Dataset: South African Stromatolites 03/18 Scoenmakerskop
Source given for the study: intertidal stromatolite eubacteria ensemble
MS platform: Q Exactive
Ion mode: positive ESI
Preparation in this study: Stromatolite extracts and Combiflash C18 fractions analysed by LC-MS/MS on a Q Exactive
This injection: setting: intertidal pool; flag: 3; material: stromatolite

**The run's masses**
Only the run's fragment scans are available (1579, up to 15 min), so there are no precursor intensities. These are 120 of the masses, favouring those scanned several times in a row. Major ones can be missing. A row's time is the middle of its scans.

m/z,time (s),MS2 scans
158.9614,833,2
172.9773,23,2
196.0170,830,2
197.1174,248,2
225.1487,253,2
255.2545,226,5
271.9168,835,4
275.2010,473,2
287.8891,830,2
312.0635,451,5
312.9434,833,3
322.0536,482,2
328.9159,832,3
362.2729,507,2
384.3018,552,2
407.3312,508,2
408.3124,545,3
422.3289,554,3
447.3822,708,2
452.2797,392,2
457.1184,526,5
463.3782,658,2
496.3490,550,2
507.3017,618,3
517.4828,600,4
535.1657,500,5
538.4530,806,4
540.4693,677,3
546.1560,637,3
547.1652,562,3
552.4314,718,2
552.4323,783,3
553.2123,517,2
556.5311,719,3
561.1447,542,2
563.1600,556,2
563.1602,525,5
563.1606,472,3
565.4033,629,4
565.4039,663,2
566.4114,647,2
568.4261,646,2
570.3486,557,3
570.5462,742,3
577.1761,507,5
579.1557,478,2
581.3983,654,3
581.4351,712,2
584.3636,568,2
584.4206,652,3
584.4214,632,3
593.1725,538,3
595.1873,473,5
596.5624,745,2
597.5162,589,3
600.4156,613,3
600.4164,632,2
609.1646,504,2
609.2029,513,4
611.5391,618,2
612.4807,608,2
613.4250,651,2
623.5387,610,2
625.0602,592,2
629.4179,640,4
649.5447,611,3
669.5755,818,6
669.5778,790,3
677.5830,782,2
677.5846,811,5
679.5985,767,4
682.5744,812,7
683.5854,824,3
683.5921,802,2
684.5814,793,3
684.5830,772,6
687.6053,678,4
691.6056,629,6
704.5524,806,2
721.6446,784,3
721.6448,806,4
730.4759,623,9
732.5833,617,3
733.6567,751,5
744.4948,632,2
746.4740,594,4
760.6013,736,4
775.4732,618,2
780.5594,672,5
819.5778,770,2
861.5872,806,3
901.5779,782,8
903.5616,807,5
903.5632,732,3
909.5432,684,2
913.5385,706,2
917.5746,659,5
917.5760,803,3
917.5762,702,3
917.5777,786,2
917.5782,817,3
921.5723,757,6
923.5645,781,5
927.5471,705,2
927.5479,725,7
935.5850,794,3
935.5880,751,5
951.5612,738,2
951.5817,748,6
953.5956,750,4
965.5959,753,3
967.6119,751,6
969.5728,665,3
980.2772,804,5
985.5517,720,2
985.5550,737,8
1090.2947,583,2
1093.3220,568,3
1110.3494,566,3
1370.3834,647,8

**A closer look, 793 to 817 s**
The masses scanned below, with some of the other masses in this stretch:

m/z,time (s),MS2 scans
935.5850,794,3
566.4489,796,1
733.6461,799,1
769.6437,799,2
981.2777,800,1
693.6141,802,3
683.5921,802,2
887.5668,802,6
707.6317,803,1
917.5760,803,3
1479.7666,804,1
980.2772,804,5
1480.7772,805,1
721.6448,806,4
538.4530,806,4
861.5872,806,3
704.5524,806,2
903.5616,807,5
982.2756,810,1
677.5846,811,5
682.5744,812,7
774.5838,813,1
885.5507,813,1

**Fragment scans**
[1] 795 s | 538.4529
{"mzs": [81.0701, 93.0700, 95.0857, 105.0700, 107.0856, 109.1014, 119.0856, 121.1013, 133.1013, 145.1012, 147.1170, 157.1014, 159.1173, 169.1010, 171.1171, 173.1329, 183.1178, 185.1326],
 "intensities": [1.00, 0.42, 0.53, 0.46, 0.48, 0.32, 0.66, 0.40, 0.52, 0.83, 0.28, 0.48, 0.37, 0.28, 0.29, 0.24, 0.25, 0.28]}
Low-mass fragments fit 173.1329 C13H17+, 171.1171 C13H15+, 169.1010 C13H13+, 159.1173 C12H15+, 157.1014 C12H13+, 147.1170 C11H15+, 145.1012 C11H13+, 133.1013 C10H13+, 121.1013 C9H13+, 119.0856 C9H11+, 109.1014 C8H13+, 107.0856 C8H11+, 105.0700 C8H9+, 95.0857 C7H11+, 93.0700 C7H9+, 81.0701 C6H9+.

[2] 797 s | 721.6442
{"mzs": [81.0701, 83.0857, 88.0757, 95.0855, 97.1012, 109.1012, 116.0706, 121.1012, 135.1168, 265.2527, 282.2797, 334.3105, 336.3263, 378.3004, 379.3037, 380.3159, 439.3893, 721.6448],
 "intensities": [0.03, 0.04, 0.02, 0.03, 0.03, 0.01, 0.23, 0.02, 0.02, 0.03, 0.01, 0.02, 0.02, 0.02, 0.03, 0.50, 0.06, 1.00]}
Ranked ion formulas (unconfirmed): C44H85N2O5+, score 0.21. Low-mass fragments fit 116.0706 C5H10NO2+, 97.1012 C7H13+, 95.0855 C7H11+, 83.0857 C6H11+, 81.0701 C6H9+.

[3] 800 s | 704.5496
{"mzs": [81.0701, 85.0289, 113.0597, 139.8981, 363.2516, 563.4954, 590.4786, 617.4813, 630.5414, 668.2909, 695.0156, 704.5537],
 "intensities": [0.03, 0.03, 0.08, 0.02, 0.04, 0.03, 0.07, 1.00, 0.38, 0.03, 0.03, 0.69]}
Ranked ion formulas (unconfirmed): C42H74NO7+, score 0.11.

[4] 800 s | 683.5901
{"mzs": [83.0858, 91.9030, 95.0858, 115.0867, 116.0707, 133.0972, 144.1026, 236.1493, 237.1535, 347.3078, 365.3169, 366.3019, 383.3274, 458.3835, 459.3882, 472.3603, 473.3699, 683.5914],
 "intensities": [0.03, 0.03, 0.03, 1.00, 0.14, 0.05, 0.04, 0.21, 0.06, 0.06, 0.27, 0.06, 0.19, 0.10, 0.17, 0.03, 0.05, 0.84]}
C40H79N2O6+; most likely C40H78N2O6 as [M+H]+. No structure assigned. Likely class: Carboxylic acids and derivatives. A better scan would help confirm this.
Fragment ions:
  683.5914: precursor
  458.3835: C26H52NO5+
  383.3274: C22H43N2O3+
  366.3019: C22H40NO3+
  365.3169: C22H41N2O2+
  347.3078: C22H39N2O+
  236.1493: C10H22NO5+
  144.1026: C7H14NO2+
  133.0972: C5H13N2O2+
  116.0707: C5H10NO2+
  115.0867: C5H11N2O+

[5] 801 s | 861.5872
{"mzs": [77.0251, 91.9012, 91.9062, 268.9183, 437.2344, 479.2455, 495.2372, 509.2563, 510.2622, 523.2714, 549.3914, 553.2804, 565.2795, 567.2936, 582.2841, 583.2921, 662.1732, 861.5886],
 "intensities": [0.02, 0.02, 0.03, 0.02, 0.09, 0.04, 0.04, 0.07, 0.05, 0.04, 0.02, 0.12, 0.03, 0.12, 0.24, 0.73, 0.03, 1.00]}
Tentative composition C54H77N4O5+. A better scan would help confirm this.
Fragment ions:
  861.5886: precursor
  583.2921: C34H39N4O5+
  582.2841: C34H38N4O5+•
  553.2804: C33H37N4O4+
  523.2714: C32H35N4O3+
  510.2622: C33H36NO4+
  509.2563: C31H33N4O3+
  495.2372: C30H31N4O3+
  479.2455: C30H31N4O2+
Chance of each structure for C54H76N4O5 [M+H]+:
  CCc1c(C)c2[nH]c1=Cc1[nH]c3c(c1C)C(=O)C(C(=O)OC)C3=C1NC(=Cc3[nH]c(c(C)c3C)C=2)C(C)C1CCC(=O)OCC=C(C)CCCC(C)CCCC(C)CCCC(C)C: 24%
  C=CC1C2=NC(=C1C)C=C1N=C(C(CCC(=O)OCC=C(C)CCCC(C)CCCC(C)CCCC(C)C)C1C)C1C3N=C(C=C3C(=O)C1C(=O)OC)Cc1[nH]c(c(C)c1CC)C2: 8%
  C=Cc1c2[nH]c(c1C)C=C1NC(=C3c4[nH]c(c(C)c4C(=O)C3C(O)OC)C=c3[nH]c(cc3CC)=C2)C(CCC(=O)OCC=C(C)CCCC(C)CCCC(C)CCCC(C)C)C1C: 3%
  something else: 65%

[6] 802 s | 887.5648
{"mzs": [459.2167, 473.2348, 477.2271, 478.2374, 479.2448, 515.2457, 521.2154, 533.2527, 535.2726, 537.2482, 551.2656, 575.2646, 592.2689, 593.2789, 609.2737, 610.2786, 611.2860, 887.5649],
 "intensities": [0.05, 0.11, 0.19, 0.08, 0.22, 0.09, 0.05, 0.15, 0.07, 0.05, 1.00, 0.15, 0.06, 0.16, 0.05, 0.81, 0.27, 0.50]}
C55H75N4O6+; most likely C55H74N4O6 as [M+H]+. No structure assigned.
Fragment ions:
  887.5649: precursor
  611.2860: C35H39N4O6+
  610.2786: C35H38N4O6+•
  609.2737: C35H37N4O6+
  593.2789: C35H37N4O5+
  592.2689: C37H38NO6+
  575.2646: C35H35N4O4+
  551.2656: C33H35N4O4+
  537.2482: C32H33N4O4+
  535.2726: C33H35N4O3+
  478.2374: C32H32NO3+

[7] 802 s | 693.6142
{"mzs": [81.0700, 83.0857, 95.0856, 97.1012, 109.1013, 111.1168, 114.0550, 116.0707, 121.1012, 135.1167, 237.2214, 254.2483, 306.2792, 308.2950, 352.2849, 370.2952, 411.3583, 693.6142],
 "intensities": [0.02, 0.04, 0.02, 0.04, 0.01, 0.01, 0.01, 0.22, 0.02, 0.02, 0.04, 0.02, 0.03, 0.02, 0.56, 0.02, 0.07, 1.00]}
C42H81N2O5+; most likely C42H80N2O5 as [M+H]+. No structure assigned. Likely class: Carboxylic acids and derivatives. A better scan would help confirm this.
Fragment ions:
  693.6142: precursor
  411.3583: C24H47N2O3+
  352.2849: C21H38NO3+
  306.2792: C20H36NO+
  237.2214: C16H29O+
  121.1012: C9H13+
  116.0707: C5H10NO2+
  97.1012: C7H13+
  83.0857: C6H11+
Chance of each structure for C42H80N2O5 [M+H]+:
  CCCCCCCCC=CCCCCCCCC(=O)OC(CCCCCCCCCC)CCCCCCCC(=O)NC(CCCN)C(=O)O: 12%
  CCCCCCCCC=CCCCCCCCC(=O)OC(CCCCCCCCCCCCCCCC)CC(=O)NC(CCCN)C(=O)O (in silico): 5%
  CCCCCCCCCCCCCCCC(CC(=O)NC(CCCN)C(=O)O)OC(=O)CCCCCCCCCC1CC1CCCCCC: 4%
  something else: 79%

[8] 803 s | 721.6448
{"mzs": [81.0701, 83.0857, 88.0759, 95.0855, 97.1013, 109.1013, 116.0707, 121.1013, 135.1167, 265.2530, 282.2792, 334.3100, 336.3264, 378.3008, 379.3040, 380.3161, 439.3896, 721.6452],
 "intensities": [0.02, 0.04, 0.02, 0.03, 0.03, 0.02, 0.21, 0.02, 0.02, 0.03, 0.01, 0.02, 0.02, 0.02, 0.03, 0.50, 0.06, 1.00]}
Ranked ion formulas (unconfirmed): C44H85N2O5+, score 0.30. Low-mass fragments fit 116.0707 C5H10NO2+, 97.1013 C7H13+, 95.0855 C7H11+, 83.0857 C6H11+.

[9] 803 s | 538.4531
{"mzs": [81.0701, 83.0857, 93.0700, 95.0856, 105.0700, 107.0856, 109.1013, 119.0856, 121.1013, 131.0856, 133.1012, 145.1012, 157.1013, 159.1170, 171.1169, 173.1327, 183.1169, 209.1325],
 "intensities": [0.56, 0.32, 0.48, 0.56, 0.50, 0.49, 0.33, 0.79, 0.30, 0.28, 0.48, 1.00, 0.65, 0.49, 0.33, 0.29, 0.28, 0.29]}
Low-mass fragments fit 173.1327 C13H17+, 171.1169 C13H15+, 159.1170 C12H15+, 157.1013 C12H13+, 145.1012 C11H13+, 133.1012 C10H13+, 131.0856 C10H11+, 121.1013 C9H13+, 119.0856 C9H11+, 109.1013 C8H13+, 107.0856 C8H11+, 105.0700 C8H9+, 95.0856 C7H11+, 93.0700 C7H9+, 83.0857 C6H11+, 81.0701 C6H9+.

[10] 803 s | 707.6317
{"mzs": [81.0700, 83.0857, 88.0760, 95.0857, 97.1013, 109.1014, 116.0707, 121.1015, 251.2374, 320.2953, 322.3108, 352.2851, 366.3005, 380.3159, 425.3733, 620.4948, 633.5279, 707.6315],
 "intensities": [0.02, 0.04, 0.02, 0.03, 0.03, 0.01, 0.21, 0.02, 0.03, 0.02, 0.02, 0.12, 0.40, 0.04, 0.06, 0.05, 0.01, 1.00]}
Ranked ion formulas (unconfirmed): C43H83N2O5+, score 0.26. Low-mass fragments fit 116.0707 C5H10NO2+, 97.1013 C7H13+, 95.0857 C7H11+, 83.0857 C6H11+, 81.0700 C6H9+.

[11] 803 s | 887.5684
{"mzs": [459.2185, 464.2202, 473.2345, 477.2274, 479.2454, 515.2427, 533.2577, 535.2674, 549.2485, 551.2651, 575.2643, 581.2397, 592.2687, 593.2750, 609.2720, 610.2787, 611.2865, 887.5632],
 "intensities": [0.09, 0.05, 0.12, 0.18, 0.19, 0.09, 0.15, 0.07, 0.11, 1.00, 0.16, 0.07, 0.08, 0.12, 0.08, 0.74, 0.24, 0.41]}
C55H75N4O6+; most likely C55H74N4O6 as [M+H]+. No structure assigned. Likely class: Tetrapyrroles and derivatives.
Fragment ions:
  887.5632: precursor
  611.2865: C35H39N4O6+
  610.2787: C35H38N4O6+•
  609.2720: C35H37N4O6+
  593.2750: C35H37N4O5+
  592.2687: C37H38NO6+
  581.2397: C33H33N4O6+
  575.2643: C35H35N4O4+
  551.2651: C33H35N4O4+
  549.2485: C33H33N4O4+
  533.2577: C33H33N4O3+

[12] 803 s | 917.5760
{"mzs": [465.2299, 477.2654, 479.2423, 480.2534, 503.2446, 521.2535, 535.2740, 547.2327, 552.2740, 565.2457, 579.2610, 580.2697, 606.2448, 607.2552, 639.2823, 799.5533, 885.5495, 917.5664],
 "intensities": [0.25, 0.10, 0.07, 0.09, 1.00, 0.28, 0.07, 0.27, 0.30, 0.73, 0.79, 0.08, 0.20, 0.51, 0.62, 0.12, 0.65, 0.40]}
Tentative composition C56H77N4O7+.
Fragment ions:
  885.5495: C55H73N4O6+ (CH4O lost)
  639.2823: C36H39N4O7+
  607.2552: C35H35N4O6+
  606.2448: C35H34N4O6+•
  580.2697: C36H38NO6+
  579.2610: C34H35N4O5+
  565.2457: C33H33N4O5+
  547.2327: C33H31N4O4+
  480.2534: C32H34NO3+
Chance of each structure for C56H76N4O7 [M+H]+:
  C=Cc1c(C)c2cc3nc(c4c5nc(cc6[nH]c(cc1[nH]2)c(C)c6CC)C(C)=C5C(=O)OC4(OC)C(=O)OC)C(CCC(=O)OCC=C(C)CCCC(C)CCCC(C)CCCC(C)C)C3C: 27%
  C=Cc1c2[nH]c(c1C)C=C1N=C(C(=C(O)C(=O)OC)C3=NC(=CC4=NC(=C2)C(C)=C4CC)C(C)=C3C(=O)OC)C(CCC(=O)OCC=C(C)CCCC(C)CCCC(C)CCCC(C)C)C1C: 4%
  something else: 69%

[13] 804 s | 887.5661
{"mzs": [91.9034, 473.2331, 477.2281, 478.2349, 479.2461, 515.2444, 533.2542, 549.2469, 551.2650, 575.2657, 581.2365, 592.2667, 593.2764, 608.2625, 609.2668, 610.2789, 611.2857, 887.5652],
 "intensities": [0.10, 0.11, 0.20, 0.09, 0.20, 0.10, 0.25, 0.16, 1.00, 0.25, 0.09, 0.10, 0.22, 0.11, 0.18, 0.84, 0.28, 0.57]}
C55H75N4O6+; most likely C55H74N4O6 as [M+H]+. No structure assigned. Likely class: Tetrapyrroles and derivatives.
Fragment ions:
  887.5652: precursor
  611.2857: C35H39N4O6+
  610.2789: C35H38N4O6+•
  608.2625: C35H36N4O6+•
  593.2764: C35H37N4O5+
  592.2667: C37H38NO6+
  575.2657: C35H35N4O4+
  551.2650: C33H35N4O4+
  533.2542: C33H33N4O3+
  478.2349: C27H32N3O5+

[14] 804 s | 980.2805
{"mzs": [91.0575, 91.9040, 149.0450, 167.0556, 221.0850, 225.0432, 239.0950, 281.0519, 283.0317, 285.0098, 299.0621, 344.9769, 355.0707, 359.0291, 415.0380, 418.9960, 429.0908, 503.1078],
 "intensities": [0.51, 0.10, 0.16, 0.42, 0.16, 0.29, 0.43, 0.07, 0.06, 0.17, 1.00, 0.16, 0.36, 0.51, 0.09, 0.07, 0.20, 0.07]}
Likely siloxane background ion.

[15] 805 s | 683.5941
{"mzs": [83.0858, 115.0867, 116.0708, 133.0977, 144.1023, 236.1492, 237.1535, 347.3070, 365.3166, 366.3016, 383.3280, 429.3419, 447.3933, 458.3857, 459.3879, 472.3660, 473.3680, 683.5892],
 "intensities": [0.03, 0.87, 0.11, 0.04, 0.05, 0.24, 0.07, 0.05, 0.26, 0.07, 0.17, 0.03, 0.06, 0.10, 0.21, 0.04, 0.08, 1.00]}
Ranked ion formulas (unconfirmed): C40H79N2O6+, score 0.26. Low-mass fragments fit 144.1023 C7H14NO2+, 116.0708 C5H10NO2+, 115.0867 C5H11N2O+.

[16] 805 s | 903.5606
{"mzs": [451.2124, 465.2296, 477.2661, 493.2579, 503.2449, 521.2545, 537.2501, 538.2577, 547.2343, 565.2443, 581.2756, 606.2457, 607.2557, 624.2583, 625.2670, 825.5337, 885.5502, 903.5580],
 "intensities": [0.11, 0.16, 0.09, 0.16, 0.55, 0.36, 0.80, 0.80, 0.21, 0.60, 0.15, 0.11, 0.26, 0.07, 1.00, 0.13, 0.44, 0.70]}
C55H75N4O7+; most likely C55H74N4O7 as [M+H]+. No structure assigned. Likely class: Tetrapyrroles and derivatives.
Fragment ions:
  903.5580: precursor
  885.5502: C55H73N4O6+ (H2O lost)
  825.5337: C53H69N4O4+ (C2H6O3 lost)
  625.2670: C35H37N4O7+
  607.2557: C35H35N4O6+
  606.2457: C37H36NO7+
  581.2756: C34H37N4O5+
  565.2443: C33H33N4O5+
  547.2343: C33H31N4O4+
  537.2501: C32H33N4O4+
Chance of each structure for C55H74N4O7 [M+H]+:
  C=Cc1c(C)c2cc3nc(c4c5nc(cc6[nH]c(cc1[nH]2)c(C)c6CC)C(C)=C5C(=O)OC4(O)C(=O)OC)C(CCC(=O)OCC=C(C)CCCC(C)CCCC(C)CCCC(C)C)C3C: 36%
  something else: 64%

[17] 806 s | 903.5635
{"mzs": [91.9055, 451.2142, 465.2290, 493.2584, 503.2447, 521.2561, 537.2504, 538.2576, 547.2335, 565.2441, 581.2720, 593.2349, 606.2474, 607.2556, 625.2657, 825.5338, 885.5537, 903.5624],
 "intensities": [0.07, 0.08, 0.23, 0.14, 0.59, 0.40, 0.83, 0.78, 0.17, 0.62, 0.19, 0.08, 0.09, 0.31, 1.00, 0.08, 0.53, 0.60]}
C55H75N4O7+; most likely C55H74N4O7 as [M+H]+. No structure assigned. Likely class: Tetrapyrroles and derivatives.
Fragment ions:
  903.5624: precursor
  885.5537: C55H73N4O6+ (H2O lost)
  825.5338: C53H69N4O4+ (C2H6O3 lost)
  625.2657: C35H37N4O7+
  607.2556: C35H35N4O6+
  606.2474: C37H36NO7+
  565.2441: C33H33N4O5+
  547.2335: C33H31N4O4+
  537.2504: C32H33N4O4+
Chance of each structure for C55H74N4O7 [M+H]+:
  C=Cc1c(C)c2cc3nc(c4c5nc(cc6[nH]c(cc1[nH]2)c(C)c6CC)C(C)=C5C(=O)OC4(O)C(=O)OC)C(CCC(=O)OCC=C(C)CCCC(C)CCCC(C)CCCC(C)C)C3C: 36%
  something else: 64%

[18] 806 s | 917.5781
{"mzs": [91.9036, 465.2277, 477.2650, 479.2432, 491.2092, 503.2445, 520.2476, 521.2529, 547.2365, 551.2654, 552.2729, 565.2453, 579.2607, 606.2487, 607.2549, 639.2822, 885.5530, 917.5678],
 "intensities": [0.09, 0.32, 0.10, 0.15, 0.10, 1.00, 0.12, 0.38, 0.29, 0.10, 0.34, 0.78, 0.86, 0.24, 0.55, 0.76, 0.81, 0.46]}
Tentative composition C56H77N4O7+.
Fragment ions:
  885.5530: C55H73N4O6+ (CH4O lost)
  639.2822: C36H39N4O7+
  607.2549: C35H35N4O6+
  606.2487: C37H36NO7+
  579.2607: C34H35N4O5+
  565.2453: C33H33N4O5+
  551.2654: C33H35N4O4+
  547.2365: C33H31N4O4+
Chance of each structure for C56H76N4O7 [M+H]+:
  C=Cc1c(C)c2cc3nc(c4c5nc(cc6[nH]c(cc1[nH]2)c(C)c6CC)C(C)=C5C(=O)OC4(OC)C(=O)OC)C(CCC(=O)OCC=C(C)CCCC(C)CCCC(C)CCCC(C)C)C3C: 27%
  C=Cc1c2[nH]c(c1C)C=C1N=C(C(=C(O)C(=O)OC)C3=NC(=CC4=NC(=C2)C(C)=C4CC)C(C)=C3C(=O)OC)C(CCC(=O)OCC=C(C)CCCC(C)CCCC(C)CCCC(C)C)C1C: 4%
  something else: 69%

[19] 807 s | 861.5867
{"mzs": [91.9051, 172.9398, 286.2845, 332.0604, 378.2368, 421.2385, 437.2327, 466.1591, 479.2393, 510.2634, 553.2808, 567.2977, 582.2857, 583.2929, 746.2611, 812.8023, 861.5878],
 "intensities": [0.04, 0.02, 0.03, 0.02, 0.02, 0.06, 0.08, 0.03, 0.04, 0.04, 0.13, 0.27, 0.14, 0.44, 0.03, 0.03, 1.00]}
C54H77N4O5+; most likely C54H76N4O5 as [M+H]+. No structure assigned. A better scan would help confirm this.
Fragment ions:
  861.5878: precursor
  583.2929: C34H39N4O5+
  582.2857: C34H38N4O5+•
  567.2977: C34H39N4O4+
  553.2808: C33H37N4O4+
  510.2634: C33H36NO4+
  466.1591: C36H20N+
  286.2845: C16H36N3O+
Chance of each structure for C54H76N4O5 [M+H]+:
  CCc1c(C)c2[nH]c1=Cc1[nH]c3c(c1C)C(=O)C(C(=O)OC)C3=C1NC(=Cc3[nH]c(c(C)c3C)C=2)C(C)C1CCC(=O)OCC=C(C)CCCC(C)CCCC(C)CCCC(C)C: 28%
  C=CC1C2=NC(=C1C)C=C1N=C(C(CCC(=O)OCC=C(C)CCCC(C)CCCC(C)CCCC(C)C)C1C)C1C3N=C(C=C3C(=O)C1C(=O)OC)Cc1[nH]c(c(C)c1CC)C2: 9%
  C=Cc1c2[nH]c(c1C)C=C1NC(=C3c4[nH]c(c(C)c4C(=O)C3C(O)OC)C=c3[nH]c(cc3CC)=C2)C(CCC(=O)OCC=C(C)CCCC(C)CCCC(C)CCCC(C)C)C1C: 3%
  something else: 60%

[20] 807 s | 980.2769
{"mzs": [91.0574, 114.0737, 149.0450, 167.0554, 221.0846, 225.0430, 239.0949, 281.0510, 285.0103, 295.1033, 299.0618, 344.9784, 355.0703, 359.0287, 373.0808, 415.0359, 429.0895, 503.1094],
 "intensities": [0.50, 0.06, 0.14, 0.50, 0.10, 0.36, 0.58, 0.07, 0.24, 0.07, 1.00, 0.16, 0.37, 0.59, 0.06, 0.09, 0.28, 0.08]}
Likely siloxane background ion.

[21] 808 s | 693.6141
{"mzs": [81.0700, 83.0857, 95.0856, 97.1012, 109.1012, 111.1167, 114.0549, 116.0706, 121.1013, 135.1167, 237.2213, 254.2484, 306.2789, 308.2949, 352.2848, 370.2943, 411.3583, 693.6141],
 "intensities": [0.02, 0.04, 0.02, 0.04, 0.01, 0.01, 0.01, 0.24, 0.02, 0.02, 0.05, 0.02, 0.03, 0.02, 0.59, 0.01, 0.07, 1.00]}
C42H81N2O5+; most likely C42H80N2O5 as [M+H]+. No structure assigned. Likely class: Carboxylic acids and derivatives. A better scan would help confirm this.
Fragment ions:
  693.6141: precursor
  411.3583: C24H47N2O3+
  352.2848: C21H38NO3+
  306.2789: C20H36NO+
  237.2213: C16H29O+
  116.0706: C5H10NO2+
  97.1012: C7H13+
  83.0857: C6H11+
Chance of each structure for C42H80N2O5 [M+H]+:
  CCCCCCCCC=CCCCCCCCC(=O)OC(CCCCCCCCCC)CCCCCCCC(=O)NC(CCCN)C(=O)O: 10%
  CCCCCCCCC=CCCCCCCCC(=O)OC(CCCCCCCCCCCCCCCC)CC(=O)NC(CCCN)C(=O)O (in silico): 5%
  CCCCCCCCCCCCCCCC(CC(=O)NC(CCCN)C(=O)O)OC(=O)CCCCCCCCCC1CC1CCCCCC: 3%
  something else: 82%

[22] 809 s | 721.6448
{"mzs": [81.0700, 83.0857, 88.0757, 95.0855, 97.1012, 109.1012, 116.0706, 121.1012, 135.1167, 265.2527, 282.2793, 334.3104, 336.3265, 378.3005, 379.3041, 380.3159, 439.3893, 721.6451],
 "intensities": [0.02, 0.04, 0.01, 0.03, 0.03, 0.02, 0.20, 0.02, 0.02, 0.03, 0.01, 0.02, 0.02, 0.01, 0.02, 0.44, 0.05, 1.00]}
Ranked ion formulas (unconfirmed): C44H85N2O5+, score 0.29. Low-mass fragments fit 116.0706 C5H10NO2+, 97.1012 C7H13+, 95.0855 C7H11+, 83.0857 C6H11+.

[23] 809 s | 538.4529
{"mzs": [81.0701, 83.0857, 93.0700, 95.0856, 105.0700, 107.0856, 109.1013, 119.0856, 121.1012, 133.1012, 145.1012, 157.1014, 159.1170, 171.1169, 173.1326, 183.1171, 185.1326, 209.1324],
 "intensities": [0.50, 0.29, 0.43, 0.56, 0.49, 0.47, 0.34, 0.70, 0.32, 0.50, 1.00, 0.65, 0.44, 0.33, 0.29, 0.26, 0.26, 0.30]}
Low-mass fragments fit 173.1326 C13H17+, 171.1169 C13H15+, 159.1170 C12H15+, 157.1014 C12H13+, 145.1012 C11H13+, 133.1012 C10H13+, 121.1012 C9H13+, 119.0856 C9H11+, 109.1013 C8H13+, 107.0856 C8H11+, 105.0700 C8H9+, 95.0856 C7H11+, 93.0700 C7H9+, 83.0857 C6H11+, 81.0701 C6H9+.

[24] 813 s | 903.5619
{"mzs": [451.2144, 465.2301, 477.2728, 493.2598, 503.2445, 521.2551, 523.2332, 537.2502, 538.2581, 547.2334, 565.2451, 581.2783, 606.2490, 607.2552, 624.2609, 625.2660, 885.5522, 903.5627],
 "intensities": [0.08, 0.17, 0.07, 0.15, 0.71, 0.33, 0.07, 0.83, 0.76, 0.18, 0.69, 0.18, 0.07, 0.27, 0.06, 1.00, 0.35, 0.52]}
C55H75N4O7+; most likely C55H74N4O7 as [M+H]+. No structure assigned.
Fragment ions:
  903.5627: precursor
  885.5522: C55H73N4O6+ (H2O lost)
  625.2660: C35H37N4O7+
  607.2552: C35H35N4O6+
  606.2490: C37H36NO7+
  581.2783: C34H37N4O5+
  565.2451: C33H33N4O5+
  547.2334: C33H31N4O4+
  537.2502: C32H33N4O4+
  523.2332: C31H31N4O4+
Chance of each structure for C55H74N4O7 [M+H]+:
  C=Cc1c(C)c2cc3nc(c4c5nc(cc6[nH]c(cc1[nH]2)c(C)c6CC)C(C)=C5C(=O)OC4(O)C(=O)OC)C(CCC(=O)OCC=C(C)CCCC(C)CCCC(C)CCCC(C)C)C3C: 37%
  something else: 63%

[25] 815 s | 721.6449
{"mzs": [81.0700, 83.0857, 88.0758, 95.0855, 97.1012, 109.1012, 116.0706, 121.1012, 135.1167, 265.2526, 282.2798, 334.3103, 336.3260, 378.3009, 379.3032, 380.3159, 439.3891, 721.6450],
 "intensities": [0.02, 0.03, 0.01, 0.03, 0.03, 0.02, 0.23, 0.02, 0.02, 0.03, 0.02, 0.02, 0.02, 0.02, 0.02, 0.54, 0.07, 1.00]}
Ranked ion formulas (unconfirmed): C44H85N2O5+, score 0.30. Low-mass fragments fit 116.0706 C5H10NO2+, 97.1012 C7H13+, 95.0855 C7H11+, 83.0857 C6H11+.

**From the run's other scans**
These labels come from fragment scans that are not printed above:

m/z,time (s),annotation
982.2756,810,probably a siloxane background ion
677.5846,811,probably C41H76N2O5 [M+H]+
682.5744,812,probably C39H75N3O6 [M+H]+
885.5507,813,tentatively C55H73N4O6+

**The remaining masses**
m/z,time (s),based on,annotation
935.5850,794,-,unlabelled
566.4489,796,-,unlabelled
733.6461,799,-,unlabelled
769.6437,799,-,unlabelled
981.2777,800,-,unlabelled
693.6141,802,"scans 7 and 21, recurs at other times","probably C42H80N2O5 [M+H]+ (perhaps background, or a peak's tail)"
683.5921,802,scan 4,probably C40H78N2O6 [M+H]+
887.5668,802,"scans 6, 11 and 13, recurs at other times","probably C55H74N4O6 [M+H]+ (perhaps background, or a peak's tail)"
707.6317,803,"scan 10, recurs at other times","unlabelled (perhaps background, or a peak's tail)"
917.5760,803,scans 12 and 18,tentatively C56H77N4O7+
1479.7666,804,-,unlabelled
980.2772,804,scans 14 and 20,probably a siloxane background ion
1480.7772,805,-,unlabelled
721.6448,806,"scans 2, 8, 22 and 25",unlabelled
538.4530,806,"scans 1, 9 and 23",unlabelled
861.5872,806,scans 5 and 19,probably C54H76N4O5 [M+H]+
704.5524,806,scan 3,unlabelled
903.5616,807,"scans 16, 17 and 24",probably C55H74N4O7 [M+H]+
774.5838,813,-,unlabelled